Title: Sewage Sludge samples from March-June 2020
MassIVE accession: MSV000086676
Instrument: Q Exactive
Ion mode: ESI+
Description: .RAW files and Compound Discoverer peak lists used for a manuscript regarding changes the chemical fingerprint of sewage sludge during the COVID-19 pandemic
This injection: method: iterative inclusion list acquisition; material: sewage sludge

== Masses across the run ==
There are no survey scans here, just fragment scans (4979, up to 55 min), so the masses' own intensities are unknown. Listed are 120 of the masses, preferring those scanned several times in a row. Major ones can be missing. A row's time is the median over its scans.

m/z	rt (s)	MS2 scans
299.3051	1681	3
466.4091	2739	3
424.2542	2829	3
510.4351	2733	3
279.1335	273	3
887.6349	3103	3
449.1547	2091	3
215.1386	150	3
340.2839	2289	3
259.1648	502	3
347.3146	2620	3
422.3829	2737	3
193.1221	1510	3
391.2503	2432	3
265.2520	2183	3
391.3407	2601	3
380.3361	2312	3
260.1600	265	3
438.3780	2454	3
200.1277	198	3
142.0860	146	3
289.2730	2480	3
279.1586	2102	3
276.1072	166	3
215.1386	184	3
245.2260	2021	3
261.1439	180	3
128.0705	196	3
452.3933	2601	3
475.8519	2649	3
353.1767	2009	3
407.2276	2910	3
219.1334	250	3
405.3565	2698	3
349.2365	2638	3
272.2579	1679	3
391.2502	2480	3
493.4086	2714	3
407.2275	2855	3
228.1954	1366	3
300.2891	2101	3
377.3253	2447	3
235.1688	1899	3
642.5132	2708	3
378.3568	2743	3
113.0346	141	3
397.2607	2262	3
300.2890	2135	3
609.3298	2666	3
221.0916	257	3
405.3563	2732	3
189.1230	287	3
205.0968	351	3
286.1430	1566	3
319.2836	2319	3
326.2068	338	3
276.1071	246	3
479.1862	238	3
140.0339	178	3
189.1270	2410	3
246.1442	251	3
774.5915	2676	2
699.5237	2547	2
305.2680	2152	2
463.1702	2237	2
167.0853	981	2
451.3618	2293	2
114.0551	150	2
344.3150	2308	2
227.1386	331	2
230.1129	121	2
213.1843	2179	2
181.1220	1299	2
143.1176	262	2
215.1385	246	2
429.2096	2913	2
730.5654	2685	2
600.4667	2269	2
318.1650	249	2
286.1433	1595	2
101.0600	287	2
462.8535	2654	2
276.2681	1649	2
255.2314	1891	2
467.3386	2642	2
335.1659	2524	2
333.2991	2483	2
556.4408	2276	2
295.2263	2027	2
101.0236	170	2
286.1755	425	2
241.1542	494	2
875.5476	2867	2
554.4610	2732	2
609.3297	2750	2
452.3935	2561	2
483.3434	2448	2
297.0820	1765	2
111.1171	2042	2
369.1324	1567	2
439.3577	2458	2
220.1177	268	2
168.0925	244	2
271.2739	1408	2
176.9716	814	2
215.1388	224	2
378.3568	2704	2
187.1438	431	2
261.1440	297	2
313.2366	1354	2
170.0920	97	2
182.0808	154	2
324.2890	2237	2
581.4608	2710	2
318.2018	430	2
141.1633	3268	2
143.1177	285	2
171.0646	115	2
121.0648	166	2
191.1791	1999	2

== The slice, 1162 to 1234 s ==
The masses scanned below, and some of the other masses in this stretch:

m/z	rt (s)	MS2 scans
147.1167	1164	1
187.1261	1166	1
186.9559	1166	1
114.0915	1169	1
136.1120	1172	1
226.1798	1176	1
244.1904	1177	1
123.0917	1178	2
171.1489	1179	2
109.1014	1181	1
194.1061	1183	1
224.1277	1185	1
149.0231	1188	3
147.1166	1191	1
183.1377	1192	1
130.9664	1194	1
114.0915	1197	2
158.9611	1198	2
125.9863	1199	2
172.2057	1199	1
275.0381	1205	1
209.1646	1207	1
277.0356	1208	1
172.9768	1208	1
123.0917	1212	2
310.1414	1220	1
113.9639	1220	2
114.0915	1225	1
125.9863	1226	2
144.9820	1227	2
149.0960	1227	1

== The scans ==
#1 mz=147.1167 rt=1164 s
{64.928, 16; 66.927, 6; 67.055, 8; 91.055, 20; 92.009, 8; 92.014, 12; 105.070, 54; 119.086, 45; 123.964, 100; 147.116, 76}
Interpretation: Best ion formula, uncertain: C11H15+.

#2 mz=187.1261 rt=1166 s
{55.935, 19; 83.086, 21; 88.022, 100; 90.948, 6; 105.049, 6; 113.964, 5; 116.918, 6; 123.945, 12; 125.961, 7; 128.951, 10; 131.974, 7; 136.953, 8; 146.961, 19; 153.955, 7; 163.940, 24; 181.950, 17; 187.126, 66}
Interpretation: Best ion formula, uncertain: C9H19N2S+. This spectrum alone may not be enough to confirm it.
Assigned peaks:
83.086: C6H11+ loss of C3H8N2S
88.022: C3H6NS+ loss of C6H13N
105.049: C3H9N2S+ loss of C6H10
187.126: precursor
Possible structures for C9H18N2S [M+H]+ (probability):
3-cyclohexyl-1,1-dimethylthiourea, CN(C)C(=S)NC1CCCCC1 0.41
other 0.59

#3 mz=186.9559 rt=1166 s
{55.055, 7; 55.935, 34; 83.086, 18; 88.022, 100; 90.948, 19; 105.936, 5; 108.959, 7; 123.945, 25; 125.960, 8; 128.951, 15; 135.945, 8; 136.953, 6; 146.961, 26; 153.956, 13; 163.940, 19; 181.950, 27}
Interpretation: Likely inorganic or metal-containing ion.

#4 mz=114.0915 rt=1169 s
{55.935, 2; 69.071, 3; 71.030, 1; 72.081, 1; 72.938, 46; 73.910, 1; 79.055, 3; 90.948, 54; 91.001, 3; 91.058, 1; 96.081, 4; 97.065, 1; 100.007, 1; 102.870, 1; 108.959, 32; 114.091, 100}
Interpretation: Best ion formula, uncertain: C6H12NO+. Some main peaks are unassigned, so the spectrum may be mixed.

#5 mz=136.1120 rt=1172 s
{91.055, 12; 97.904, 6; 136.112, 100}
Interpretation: Ion formula C9H14N+; adduct and structure open. This scan alone may not settle the call.
Assigned peaks:
91.055: C7H7+ loss of C2H7N
136.112: precursor

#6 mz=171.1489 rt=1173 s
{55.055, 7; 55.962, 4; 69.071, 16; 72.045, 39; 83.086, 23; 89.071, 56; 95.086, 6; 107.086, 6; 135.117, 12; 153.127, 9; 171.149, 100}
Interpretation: Tentatively 3-Cyclohexyl-1,1-dimethylurea, CN(C)C(=O)NC1CCCCC1 (C9H18N2O, [M+H]+).
Assigned peaks:
55.055: C4H7+ loss of C5H12N2O
69.071: C5H9+ loss of C4H10N2O
72.045: C3H6NO+ loss of C6H13N
83.086: C6H11+ loss of C3H8N2O
89.071: C3H9N2O+ loss of C6H10
95.086: C7H11+ loss of C2H8N2O
107.086: C8H11+
171.149: precursor
Possible structures for C9H18N2O [M+H]+ (probability):
3-Cyclohexyl-1,1-dimethylurea, CN(C)C(=O)NC1CCCCC1 0.60
other 0.40

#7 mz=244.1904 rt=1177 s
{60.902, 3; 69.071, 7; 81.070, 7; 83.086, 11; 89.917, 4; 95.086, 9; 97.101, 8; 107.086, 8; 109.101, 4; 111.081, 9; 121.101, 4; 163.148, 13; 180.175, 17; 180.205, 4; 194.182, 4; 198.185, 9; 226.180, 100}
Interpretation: Ion C13H26NO3+, likely [M+H]+ of C13H25NO3; structure open.

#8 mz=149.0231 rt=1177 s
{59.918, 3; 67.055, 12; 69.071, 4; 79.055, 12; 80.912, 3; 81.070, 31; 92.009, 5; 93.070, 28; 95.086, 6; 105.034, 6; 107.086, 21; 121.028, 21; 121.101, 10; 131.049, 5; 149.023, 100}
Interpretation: Ion formula C8H5O3+; adduct and structure open. This scan alone may not settle the call.

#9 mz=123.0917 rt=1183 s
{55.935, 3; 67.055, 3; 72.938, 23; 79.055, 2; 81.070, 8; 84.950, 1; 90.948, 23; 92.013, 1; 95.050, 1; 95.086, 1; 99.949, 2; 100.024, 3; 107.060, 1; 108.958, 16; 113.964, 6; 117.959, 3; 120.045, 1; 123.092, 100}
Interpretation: Best ion formula, uncertain: C7H11N2+. This spectrum alone may not be enough to confirm it.

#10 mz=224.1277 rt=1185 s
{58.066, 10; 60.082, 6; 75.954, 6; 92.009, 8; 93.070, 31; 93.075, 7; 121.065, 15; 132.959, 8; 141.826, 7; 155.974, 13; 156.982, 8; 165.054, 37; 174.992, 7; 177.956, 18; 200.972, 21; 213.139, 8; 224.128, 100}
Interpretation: Best ion formula, uncertain: C12H18NO3+.

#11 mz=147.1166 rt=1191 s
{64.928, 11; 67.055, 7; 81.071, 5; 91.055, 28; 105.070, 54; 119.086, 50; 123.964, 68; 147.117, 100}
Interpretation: Ion formula C11H15+; adduct and structure open. Possibly formed in the source.
Assigned peaks:
67.055: C5H7+ loss of C6H8
81.071: C6H9+ loss of C5H6
91.055: C7H7+ loss of C4H8
105.070: C8H9+ loss of C3H6
119.086: C9H11+ loss of C2H4
147.117: precursor

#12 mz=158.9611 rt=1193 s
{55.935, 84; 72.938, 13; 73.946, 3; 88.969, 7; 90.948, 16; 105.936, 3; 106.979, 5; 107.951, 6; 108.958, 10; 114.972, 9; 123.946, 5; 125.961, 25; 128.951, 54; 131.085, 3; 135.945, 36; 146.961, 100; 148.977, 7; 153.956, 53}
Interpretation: Likely inorganic or metal-containing ion.

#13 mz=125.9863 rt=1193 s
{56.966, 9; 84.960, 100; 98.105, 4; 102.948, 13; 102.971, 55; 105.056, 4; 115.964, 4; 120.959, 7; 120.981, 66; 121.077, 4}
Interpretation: Likely inorganic or metal-containing ion.

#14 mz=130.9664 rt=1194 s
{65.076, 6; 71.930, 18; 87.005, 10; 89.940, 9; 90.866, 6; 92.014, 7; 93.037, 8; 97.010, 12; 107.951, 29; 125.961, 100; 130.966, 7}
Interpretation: Likely inorganic or metal-containing ion.

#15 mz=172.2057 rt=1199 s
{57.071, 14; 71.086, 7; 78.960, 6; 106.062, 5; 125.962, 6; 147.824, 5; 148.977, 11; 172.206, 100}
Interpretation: Ion formula C11H26N+; adduct and structure open.

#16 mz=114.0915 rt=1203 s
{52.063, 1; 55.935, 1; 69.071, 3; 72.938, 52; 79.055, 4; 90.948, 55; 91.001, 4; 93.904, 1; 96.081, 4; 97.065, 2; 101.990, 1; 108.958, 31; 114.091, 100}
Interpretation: Best ion formula, uncertain: C6H12NO+. Some main peaks are unassigned, so the spectrum may be mixed.

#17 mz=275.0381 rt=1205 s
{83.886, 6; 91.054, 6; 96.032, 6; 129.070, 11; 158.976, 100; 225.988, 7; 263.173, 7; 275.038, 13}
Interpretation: Best ion formula, uncertain: C16H13Cl2+.
Assigned peaks:
91.054: C7H7+ loss of C9H6Cl2
129.070: C10H9+ loss of C6H4Cl2
158.976: C7H5Cl2+ loss of C9H8
275.038: precursor

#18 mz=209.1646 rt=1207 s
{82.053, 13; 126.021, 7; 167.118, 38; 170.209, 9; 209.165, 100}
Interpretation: Ion C12H21N2O+, likely [M+H]+ of C12H20N2O; structure open.
Assigned peaks:
167.118: C9H15N2O+ loss of C3H6
209.165: precursor

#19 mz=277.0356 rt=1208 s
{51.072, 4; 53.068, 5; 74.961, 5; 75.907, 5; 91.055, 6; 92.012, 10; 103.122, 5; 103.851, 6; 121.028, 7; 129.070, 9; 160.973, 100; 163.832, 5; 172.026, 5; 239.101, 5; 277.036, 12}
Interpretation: Likely inorganic or metal-containing ion.

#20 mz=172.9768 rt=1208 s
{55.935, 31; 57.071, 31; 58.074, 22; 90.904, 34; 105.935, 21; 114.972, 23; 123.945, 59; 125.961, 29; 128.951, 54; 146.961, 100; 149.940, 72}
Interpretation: Likely inorganic or metal-containing ion.

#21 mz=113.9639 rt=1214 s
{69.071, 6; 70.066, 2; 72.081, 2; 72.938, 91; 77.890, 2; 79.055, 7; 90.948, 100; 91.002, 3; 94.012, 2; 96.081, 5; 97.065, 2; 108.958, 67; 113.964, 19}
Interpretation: Reads as iron adduct ion (FeC2H4NO+).

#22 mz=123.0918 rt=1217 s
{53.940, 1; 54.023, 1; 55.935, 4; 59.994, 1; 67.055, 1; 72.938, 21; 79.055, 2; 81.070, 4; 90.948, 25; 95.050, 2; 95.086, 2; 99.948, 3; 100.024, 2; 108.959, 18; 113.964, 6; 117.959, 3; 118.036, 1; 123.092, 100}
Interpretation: Best ion formula, uncertain: C7H11N2+. This spectrum alone may not be enough to confirm it.

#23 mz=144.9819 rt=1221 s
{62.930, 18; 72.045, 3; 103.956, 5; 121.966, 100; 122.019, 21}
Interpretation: Likely inorganic or metal-containing ion.

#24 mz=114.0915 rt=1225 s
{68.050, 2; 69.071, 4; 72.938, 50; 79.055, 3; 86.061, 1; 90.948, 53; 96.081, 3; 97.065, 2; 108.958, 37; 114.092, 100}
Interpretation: Best ion formula, uncertain: C6H12NO+. Some main peaks are unassigned, so the spectrum may be mixed.

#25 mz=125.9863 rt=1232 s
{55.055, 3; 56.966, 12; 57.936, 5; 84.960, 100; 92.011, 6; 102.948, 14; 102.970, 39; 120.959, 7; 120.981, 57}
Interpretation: Likely inorganic or metal-containing ion.

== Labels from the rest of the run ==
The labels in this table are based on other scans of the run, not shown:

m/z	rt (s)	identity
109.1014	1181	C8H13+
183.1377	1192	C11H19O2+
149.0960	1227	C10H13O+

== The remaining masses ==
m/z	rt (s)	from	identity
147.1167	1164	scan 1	tentatively C11H15+
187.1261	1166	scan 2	tentatively C9H19N2S+
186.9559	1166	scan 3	probably an inorganic or metal-containing ion
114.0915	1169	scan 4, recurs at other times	tentatively C6H12NO+ (the spectrum may be mixed) (perhaps background, or a peak's tail)
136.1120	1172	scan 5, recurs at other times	probably C9H14N+ (perhaps background, or a peak's tail)
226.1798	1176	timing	probably [M+H-H2O]+ of the molecule that gives 244.1904 (C13H25NO3)
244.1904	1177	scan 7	probably C13H25NO3 [M+H]+
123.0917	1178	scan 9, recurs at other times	tentatively C7H11N2+ (perhaps background, or a peak's tail)
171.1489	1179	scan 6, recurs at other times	tentatively 3-Cyclohexyl-1,1-dimethylurea, C9H18N2O [M+H]+ (perhaps background, or a peak's tail)
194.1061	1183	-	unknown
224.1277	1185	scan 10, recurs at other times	tentatively C12H18NO3+ (perhaps background, or a peak's tail)
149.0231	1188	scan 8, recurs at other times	probably C8H5O3+ (perhaps background, or a peak's tail)
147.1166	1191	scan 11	C11H15+
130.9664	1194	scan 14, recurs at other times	probably an inorganic or metal-containing ion (perhaps background, or a peak's tail)
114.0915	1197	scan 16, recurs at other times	tentatively C6H12NO+ (the spectrum may be mixed) (perhaps background, or a peak's tail)
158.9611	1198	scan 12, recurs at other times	probably an inorganic or metal-containing ion (perhaps background, or a peak's tail)
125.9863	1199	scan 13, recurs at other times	probably an inorganic or metal-containing ion (perhaps background, or a peak's tail)
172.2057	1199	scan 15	probably C11H26N+
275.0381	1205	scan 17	tentatively C16H13Cl2+
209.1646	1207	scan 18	probably C12H20N2O [M+H]+
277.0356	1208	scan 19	probably an inorganic or metal-containing ion
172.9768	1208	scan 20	probably an inorganic or metal-containing ion
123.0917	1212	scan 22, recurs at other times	tentatively C7H11N2+ (perhaps background, or a peak's tail)
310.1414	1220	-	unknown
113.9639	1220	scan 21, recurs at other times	probably an iron adduct ion (perhaps background, or a peak's tail)
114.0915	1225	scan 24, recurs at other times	tentatively C6H12NO+ (the spectrum may be mixed) (perhaps background, or a peak's tail)
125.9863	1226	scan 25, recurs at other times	probably an inorganic or metal-containing ion (perhaps background, or a peak's tail)
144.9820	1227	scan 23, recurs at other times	probably an inorganic or metal-containing ion (perhaps background, or a peak's tail)

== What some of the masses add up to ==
- At 1177 s, 2 masses probably come from one molecule, C13H25NO3: 244.1904 [M+H]+ and 226.1798 [M+H-H2O]+.